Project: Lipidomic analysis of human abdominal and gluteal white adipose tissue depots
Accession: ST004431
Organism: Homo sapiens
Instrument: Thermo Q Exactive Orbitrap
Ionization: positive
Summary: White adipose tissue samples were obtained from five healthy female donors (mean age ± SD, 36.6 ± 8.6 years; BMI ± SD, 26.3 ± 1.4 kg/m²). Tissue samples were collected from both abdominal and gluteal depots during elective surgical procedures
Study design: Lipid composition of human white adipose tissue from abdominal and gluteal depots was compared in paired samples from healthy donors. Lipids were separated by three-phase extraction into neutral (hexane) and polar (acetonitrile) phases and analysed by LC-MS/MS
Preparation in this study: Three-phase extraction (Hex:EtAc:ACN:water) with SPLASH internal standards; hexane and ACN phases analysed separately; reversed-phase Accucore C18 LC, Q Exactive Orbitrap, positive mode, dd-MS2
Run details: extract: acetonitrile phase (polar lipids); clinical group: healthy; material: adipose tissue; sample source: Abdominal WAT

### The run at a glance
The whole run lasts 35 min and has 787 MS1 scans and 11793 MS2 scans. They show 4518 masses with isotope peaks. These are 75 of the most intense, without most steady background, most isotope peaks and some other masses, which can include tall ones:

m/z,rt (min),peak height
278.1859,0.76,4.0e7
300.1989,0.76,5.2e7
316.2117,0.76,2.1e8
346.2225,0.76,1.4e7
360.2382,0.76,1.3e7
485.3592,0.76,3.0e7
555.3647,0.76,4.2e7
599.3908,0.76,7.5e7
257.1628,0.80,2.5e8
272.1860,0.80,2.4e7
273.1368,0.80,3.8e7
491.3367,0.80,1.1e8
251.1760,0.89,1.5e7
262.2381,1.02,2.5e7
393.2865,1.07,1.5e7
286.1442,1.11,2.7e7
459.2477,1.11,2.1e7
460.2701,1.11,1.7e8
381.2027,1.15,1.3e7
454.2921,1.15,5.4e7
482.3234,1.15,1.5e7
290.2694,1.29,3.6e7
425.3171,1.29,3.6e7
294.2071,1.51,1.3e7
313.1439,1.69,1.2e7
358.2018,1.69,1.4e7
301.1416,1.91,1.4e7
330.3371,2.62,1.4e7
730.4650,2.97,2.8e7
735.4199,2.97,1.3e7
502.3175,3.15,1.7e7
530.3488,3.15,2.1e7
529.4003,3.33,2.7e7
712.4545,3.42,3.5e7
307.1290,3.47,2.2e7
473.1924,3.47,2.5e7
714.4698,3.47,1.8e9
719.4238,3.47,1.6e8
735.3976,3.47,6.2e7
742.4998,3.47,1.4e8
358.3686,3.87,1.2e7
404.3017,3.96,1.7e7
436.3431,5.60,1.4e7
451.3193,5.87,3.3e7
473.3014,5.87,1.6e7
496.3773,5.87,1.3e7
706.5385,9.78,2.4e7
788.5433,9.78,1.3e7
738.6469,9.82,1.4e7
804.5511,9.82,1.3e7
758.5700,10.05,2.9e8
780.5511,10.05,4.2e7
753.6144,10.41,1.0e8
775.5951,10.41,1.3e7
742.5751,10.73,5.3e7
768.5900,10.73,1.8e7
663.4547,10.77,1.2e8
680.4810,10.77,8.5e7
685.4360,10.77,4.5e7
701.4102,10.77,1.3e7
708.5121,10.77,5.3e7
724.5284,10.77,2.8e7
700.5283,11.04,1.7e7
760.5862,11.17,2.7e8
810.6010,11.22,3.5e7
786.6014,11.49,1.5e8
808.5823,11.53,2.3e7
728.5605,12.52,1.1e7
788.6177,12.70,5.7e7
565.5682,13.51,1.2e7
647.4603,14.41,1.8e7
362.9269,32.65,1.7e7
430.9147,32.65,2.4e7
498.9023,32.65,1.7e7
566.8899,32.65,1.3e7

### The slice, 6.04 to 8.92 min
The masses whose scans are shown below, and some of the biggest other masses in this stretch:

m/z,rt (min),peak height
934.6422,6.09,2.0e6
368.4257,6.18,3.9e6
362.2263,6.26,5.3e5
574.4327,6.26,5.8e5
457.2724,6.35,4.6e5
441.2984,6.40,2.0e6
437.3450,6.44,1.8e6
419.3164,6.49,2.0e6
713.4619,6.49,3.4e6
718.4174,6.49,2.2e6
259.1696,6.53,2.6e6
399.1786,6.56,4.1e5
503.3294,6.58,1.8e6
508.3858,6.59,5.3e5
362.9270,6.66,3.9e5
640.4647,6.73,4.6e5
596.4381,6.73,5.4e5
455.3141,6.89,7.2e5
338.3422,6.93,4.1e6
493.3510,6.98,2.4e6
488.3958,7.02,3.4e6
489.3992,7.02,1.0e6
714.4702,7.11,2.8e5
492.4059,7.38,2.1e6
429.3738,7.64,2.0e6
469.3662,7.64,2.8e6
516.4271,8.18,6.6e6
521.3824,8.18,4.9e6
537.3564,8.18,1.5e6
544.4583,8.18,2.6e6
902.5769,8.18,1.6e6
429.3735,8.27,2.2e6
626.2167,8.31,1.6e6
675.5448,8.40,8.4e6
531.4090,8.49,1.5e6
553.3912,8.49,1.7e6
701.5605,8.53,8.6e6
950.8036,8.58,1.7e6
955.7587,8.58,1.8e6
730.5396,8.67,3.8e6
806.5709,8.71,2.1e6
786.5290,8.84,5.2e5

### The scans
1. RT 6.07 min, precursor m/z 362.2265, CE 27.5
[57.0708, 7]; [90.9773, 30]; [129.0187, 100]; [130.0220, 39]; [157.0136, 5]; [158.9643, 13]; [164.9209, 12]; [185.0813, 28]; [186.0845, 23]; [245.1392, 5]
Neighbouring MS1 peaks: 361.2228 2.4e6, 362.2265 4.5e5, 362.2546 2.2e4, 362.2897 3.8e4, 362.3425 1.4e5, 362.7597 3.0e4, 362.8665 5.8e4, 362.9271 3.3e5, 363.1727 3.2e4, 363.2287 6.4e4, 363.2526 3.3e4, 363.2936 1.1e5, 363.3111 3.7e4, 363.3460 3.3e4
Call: [M+H]+ of C18H32O7, probably Tributyl citrate, CCCCOC(=O)CC(O)(CC(=O)OCCCC)C(=O)OCCCC. (p = 0.77) Likely class: Carboxylic acids and derivatives. The selected precursor is its M+1 isotope peak.

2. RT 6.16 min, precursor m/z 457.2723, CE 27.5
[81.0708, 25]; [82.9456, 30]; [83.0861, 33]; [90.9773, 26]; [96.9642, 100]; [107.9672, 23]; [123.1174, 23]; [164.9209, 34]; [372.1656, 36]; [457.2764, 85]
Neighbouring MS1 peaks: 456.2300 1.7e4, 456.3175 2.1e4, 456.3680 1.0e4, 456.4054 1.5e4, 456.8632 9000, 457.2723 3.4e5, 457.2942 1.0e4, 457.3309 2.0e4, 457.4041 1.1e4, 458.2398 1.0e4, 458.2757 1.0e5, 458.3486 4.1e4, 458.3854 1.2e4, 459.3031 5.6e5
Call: Low-mass fragments fit 123.1174 C9H15+, 83.0861 C6H11+. Formula: undetermined. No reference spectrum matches.

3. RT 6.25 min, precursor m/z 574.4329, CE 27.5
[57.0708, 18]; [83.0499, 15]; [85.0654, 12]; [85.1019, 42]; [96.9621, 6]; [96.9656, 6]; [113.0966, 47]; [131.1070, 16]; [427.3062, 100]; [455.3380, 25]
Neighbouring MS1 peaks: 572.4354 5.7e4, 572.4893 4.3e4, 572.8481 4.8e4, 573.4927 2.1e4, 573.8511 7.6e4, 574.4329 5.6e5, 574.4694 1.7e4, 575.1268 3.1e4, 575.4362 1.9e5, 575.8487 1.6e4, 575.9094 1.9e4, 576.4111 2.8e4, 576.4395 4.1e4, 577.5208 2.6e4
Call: Ion C31H60NO8+, likely [M+NH4]+ of C31H56O8; structure open. (p = 0.98).
Peak formulas, by exact mass:
- 57.0708 = C4H9+
- 83.0499 = C5H7O+
- 85.0654 = C5H9O+
- 85.1019 = C6H13+
- 113.0966 = C7H13O+
- 131.1070 = C7H15O2+
- 427.3062 = C24H43O6+
- 455.3380 = C26H47O6+
Candidates for C31H56O8 [M+NH4]+, with the chance of each:
- 21% CCCCCCC(=O)OCC(COC(=O)CCCC)(COC(=O)CCCCCC)COC(=O)CCCCCC (in silico)
- 79% something else

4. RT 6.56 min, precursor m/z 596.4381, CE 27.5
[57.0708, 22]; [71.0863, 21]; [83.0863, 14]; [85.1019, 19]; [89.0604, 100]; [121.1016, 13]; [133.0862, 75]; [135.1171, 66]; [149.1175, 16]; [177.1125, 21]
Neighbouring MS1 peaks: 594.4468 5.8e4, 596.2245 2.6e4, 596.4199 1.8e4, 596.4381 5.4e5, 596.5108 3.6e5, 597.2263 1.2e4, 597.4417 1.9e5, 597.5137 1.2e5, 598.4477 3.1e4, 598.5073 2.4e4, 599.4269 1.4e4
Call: Ion formula probably C30H62NO10+. (p = 0.52).
Peak formulas, by exact mass:
- 57.0708 = C4H9+
- 71.0863 = C5H11+
- 83.0863 = C6H11+
- 85.1019 = C6H13+
- 89.0604 = C4H9O2+
- 121.1016 = C9H13+
- 133.0862 = C6H13O3+
- 135.1171 = C10H15+
- 149.1175 = C7H17O3+
- 177.1125 = C8H17O4+

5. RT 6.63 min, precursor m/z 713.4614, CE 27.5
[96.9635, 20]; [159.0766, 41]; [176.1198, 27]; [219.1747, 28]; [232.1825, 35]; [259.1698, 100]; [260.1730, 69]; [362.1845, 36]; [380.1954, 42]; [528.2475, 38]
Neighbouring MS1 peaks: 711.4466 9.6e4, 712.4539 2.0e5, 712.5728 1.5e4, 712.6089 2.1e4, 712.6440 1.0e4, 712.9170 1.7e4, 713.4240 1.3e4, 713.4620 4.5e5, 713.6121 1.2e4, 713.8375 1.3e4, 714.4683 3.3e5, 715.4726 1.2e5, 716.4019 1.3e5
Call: Low-mass fragments fit 159.0766 C6H11N2O3+. Formula candidates: C38H61N6O7+ 0.14. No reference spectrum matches.

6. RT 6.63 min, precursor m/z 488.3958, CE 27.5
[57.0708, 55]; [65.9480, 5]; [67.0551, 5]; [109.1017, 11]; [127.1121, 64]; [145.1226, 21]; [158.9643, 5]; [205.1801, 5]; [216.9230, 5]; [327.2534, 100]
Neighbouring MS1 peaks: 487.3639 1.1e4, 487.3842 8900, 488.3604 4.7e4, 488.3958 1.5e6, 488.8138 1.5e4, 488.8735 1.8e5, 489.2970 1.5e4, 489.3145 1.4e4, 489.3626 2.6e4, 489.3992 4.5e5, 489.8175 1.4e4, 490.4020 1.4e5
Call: Ion formula probably C27H54NO6+.
Peak formulas, by exact mass:
- 57.0708 = C4H9+
- 67.0551 = C5H7+
- 109.1017 = C8H13+
- 127.1121 = C8H15O+
- 145.1226 = C8H17O2+
- 205.1801 = C11H25O3+
- 327.2534 = C19H35O4+

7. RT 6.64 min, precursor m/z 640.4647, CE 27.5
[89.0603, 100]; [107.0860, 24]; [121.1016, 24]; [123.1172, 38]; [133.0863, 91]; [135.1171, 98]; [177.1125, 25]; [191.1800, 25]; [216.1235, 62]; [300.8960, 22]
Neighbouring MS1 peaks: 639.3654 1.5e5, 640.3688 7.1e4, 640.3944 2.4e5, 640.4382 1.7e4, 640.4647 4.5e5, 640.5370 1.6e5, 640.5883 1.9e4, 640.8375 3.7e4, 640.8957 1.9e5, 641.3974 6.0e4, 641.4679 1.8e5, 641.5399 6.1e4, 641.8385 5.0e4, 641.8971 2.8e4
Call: Ion formula probably C32H66NO11+. This spectrum alone may not be enough to confirm it. (p = 0.79) The spectrum may be mixed.
Peak formulas, by exact mass:
- 89.0603 = C4H9O2+
- 107.0860 = C8H11+
- 121.1016 = C9H13+
- 123.1172 = C9H15+
- 133.0863 = C6H13O3+
- 135.1171 = C10H15+
- 177.1125 = C8H17O4+
- 191.1800 = C14H23+
- 216.1235 = C10H18NO4+

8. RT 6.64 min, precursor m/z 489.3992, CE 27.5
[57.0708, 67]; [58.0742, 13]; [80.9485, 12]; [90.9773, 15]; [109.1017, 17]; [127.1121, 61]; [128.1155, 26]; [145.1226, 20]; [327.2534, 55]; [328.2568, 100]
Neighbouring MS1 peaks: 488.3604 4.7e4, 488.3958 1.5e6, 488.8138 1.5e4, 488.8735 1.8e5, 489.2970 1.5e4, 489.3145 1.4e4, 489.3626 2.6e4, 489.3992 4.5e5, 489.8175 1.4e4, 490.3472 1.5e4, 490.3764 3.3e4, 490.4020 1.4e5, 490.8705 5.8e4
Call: Composition C27H54NO6+; not identified further. (p = 0.98) Likely class: Glycerolipids. The selected precursor is its M+1 isotope peak.

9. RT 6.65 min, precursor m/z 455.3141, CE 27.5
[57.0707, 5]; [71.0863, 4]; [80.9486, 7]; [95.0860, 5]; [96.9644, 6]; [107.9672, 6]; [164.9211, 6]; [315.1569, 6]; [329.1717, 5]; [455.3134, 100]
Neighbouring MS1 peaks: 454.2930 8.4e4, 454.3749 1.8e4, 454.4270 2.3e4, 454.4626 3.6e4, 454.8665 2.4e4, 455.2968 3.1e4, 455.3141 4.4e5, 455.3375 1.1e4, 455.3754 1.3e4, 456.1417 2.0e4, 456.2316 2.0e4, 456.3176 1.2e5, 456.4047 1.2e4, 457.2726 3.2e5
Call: Ion formula probably C27H44NaO4+. A better scan would help confirm this.

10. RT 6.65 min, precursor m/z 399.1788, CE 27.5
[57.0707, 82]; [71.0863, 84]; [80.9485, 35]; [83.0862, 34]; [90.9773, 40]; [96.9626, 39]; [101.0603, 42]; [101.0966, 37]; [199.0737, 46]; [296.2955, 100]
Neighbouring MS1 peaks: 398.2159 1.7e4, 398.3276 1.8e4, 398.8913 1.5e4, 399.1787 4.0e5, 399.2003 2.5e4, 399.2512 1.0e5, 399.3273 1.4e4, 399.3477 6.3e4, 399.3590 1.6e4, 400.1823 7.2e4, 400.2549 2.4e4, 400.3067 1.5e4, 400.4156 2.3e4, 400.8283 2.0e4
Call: Composition C18H32KO7+; not identified further. (p = 0.97). Likely class: Carboxylic acids and derivatives. Another ion of the same compound would help confirm this.
Peak formulas, by exact mass:
- 57.0707 = C4H9+
- 71.0863 = C5H11+
- 83.0862 = C6H11+
- 101.0603 = C5H9O2+
- 101.0966 = C6H13O+
- 199.0737 = C8H16KO3+

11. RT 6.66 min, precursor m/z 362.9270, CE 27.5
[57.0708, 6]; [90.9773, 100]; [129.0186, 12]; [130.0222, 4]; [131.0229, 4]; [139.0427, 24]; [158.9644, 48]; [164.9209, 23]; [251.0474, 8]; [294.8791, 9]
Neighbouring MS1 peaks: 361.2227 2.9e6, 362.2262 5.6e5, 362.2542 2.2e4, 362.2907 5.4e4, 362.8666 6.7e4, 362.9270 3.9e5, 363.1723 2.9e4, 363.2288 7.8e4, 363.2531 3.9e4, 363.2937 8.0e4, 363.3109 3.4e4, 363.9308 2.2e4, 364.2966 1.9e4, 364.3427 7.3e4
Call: Likely salt cluster ion. (p = 0.94)

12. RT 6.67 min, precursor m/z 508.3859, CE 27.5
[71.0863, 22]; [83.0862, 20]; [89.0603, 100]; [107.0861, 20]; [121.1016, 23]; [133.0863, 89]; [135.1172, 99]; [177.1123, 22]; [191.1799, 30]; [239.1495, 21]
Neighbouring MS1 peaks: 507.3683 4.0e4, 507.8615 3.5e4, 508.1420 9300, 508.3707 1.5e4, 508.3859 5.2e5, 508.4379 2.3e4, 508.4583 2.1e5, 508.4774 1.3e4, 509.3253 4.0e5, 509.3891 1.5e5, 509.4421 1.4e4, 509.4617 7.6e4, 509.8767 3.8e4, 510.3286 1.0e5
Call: Ion C26H54NO8+, likely [M+NH4]+ of C26H50O8; structure open. (p = 0.76).
Peak formulas, by exact mass:
- 71.0863 = C5H11+
- 83.0862 = C6H11+
- 89.0603 = C4H9O2+
- 107.0861 = C8H11+
- 121.1016 = C9H13+
- 133.0863 = C6H13O3+
- 135.1172 = C10H15+
- 177.1123 = C8H17O4+
- 191.1799 = C14H23+
- 239.1495 = C10H23O6+

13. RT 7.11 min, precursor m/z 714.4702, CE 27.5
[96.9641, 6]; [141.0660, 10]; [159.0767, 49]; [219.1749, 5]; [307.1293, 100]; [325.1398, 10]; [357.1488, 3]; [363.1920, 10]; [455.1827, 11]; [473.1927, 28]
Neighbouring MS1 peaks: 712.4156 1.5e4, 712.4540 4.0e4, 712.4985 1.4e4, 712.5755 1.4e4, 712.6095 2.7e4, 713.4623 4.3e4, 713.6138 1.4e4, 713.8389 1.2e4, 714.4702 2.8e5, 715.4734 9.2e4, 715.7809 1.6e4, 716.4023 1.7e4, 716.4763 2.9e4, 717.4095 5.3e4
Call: [M+NH4]+ of C40H60N2O8, probably Antioxidant 697, CC(C)(C)c1cc(CCC(=O)OCCNC(=O)C(=O)NCCOC(=O)CCc2cc(C(C)(C)C)c(O)c(C(C)(C)C)c2)cc(C(C)(C)C)c1O. (p = 0.84). Likely class: Carboxylic acids and derivatives.
Peak formulas, by exact mass:
- 141.0660 = C6H9N2O2+
- 159.0767 = C6H11N2O3+
- 219.1749 = C15H23O+ from *Cc1cc(C(C)(C)C)c(O)c(C(C)(C)C)c1
- 307.1293 = C15H19N2O5+
- 325.1398 = C15H21N2O6+
- 363.1920 = C19H27N2O5+
- 473.1927 = C24H29N2O8+
Candidates for C40H60N2O8 [M+NH4]+, with the chance of each:
- 84% Antioxidant 697, CC(C)(C)c1cc(CCC(=O)OCCNC(=O)C(=O)NCCOC(=O)CCc2cc(C(C)(C)C)c(O)c(C(C)(C)C)c2)cc(C(C)(C)C)c1O
- 16% something else

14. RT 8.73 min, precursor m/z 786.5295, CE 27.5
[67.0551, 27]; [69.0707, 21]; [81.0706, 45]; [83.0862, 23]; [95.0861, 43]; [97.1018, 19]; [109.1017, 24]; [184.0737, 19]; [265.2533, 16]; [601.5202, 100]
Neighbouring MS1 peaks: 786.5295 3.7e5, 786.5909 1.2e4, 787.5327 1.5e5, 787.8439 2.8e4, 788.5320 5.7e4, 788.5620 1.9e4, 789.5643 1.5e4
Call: Ion C42H77NO10P+, likely [M+H]+ of C42H76NO10P; structure open. (p = 0.97). Likely class: Glycerophospholipids.
Peak formulas, by exact mass:
- 67.0551 = C5H7+
- 69.0707 = C5H9+
- 81.0706 = C6H9+
- 83.0862 = C6H11+
- 95.0861 = C7H11+
- 97.1018 = C7H13+
- 109.1017 = C8H13+
- 184.0737 = C5H15NO4P+
- 265.2533 = C18H33O+
- 601.5202 = C39H69O4+

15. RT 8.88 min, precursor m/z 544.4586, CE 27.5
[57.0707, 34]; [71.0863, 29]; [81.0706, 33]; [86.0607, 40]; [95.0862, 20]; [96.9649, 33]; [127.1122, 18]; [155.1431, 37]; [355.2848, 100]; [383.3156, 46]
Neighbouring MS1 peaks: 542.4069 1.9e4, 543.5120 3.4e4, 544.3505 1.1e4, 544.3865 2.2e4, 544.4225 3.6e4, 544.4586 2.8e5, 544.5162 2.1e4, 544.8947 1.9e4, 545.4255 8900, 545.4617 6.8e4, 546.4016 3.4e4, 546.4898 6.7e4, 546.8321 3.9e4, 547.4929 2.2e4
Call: Composition C31H62NO6+; not identified further. (p = 1.00). Likely class: Glycerolipids.
Peak formulas, by exact mass:
- 57.0707 = C4H9+
- 71.0863 = C5H11+
- 81.0706 = C6H9+
- 95.0862 = C7H11+
- 127.1122 = C8H15O+
- 155.1431 = C10H19O+
- 355.2848 = C21H39O4+

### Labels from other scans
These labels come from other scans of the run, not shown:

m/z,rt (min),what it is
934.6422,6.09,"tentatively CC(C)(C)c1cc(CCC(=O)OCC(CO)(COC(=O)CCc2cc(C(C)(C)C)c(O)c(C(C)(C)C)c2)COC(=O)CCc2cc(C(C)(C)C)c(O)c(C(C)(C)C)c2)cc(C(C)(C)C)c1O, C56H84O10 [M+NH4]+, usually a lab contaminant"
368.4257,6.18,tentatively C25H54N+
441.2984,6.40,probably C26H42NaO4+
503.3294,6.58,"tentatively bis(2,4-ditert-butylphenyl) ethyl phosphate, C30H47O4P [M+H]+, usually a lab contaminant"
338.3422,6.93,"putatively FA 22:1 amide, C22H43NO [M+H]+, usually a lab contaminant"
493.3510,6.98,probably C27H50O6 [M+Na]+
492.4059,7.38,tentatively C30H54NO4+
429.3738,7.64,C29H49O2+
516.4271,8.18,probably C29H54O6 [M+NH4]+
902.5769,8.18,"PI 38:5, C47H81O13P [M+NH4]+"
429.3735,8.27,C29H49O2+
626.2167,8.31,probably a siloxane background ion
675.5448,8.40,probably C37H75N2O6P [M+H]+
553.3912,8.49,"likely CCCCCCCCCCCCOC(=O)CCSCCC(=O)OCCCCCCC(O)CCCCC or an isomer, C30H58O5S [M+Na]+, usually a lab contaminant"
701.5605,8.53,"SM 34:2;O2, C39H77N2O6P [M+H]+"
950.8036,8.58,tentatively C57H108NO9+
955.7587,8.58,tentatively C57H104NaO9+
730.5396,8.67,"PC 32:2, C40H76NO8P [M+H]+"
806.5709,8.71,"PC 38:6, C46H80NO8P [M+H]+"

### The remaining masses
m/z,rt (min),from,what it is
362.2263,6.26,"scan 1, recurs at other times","perhaps an isotope peak of C18H33O7+ (perhaps background, or a peak's tail)"
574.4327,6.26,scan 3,probably C31H56O8 [M+NH4]+
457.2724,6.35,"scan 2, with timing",probably [M+K]+ of the molecule that gives 441.2984 (C26H42O4)
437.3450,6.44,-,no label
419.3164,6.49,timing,probably [M+H]+ of the molecule that gives 441.2984 (C26H42O4)
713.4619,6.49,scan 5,no label
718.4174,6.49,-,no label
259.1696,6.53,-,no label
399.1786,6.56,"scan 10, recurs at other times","probably C18H32KO7+ (perhaps background, or a peak's tail)"
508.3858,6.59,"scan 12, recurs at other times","probably C26H50O8 [M+NH4]+ (perhaps background, or a peak's tail)"
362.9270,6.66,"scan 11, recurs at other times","probably a salt cluster ion (perhaps background, or a peak's tail)"
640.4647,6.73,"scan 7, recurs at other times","tentatively C32H66NO11+ (the spectrum may be mixed) (perhaps background, or a peak's tail)"
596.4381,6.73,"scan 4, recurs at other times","tentatively C30H62NO10+ (perhaps background, or a peak's tail)"
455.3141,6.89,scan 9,tentatively C27H44NaO4+
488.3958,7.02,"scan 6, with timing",probably [M+NH4]+ of the molecule that gives 493.3510 (C27H50O6)
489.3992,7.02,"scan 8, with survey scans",probably an isotope peak of 488.3958
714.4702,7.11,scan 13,"likely Antioxidant 697, C40H60N2O8 [M+NH4]+, usually a lab contaminant"
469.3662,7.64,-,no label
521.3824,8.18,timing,probably [M+Na]+ of the molecule that gives 516.4271 (C29H54O6)
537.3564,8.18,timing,probably [M+K]+ of the molecule that gives 516.4271 (C29H54O6)
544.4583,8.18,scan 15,C31H62NO6+
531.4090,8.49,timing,"probably [M+H]+ of the molecule that gives 553.3912 (likely CCCCCCCCCCCCOC(=O)CCSCCC(=O)OCCCCCCC(O)CCCCC or an isomer), usually a lab contaminant"
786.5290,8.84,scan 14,probably C42H76NO10P [M+H]+

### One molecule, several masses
- At 6.40 min, 3 masses probably come from one molecule, C26H42O4: 441.2984 [M+Na]+, 419.3164 [M+H]+ and 457.2724 [M+K]+.
- At 6.98 min, 2 masses probably come from one molecule, C27H50O6: 493.3510 [M+Na]+ and 488.3958 [M+NH4]+.
- At 8.18 min, 3 masses probably come from one molecule, C29H54O6: 516.4271 [M+NH4]+, 521.3824 [M+Na]+ and 537.3564 [M+K]+.
- At 8.49 min, 2 masses probably come from one molecule, likely CCCCCCCCCCCCOC(=O)CCSCCC(=O)OCCCCCCC(O)CCCCC or an isomer (C30H58O5S), usually a lab contaminant: 553.3912 [M+Na]+ and 531.4090 [M+H]+.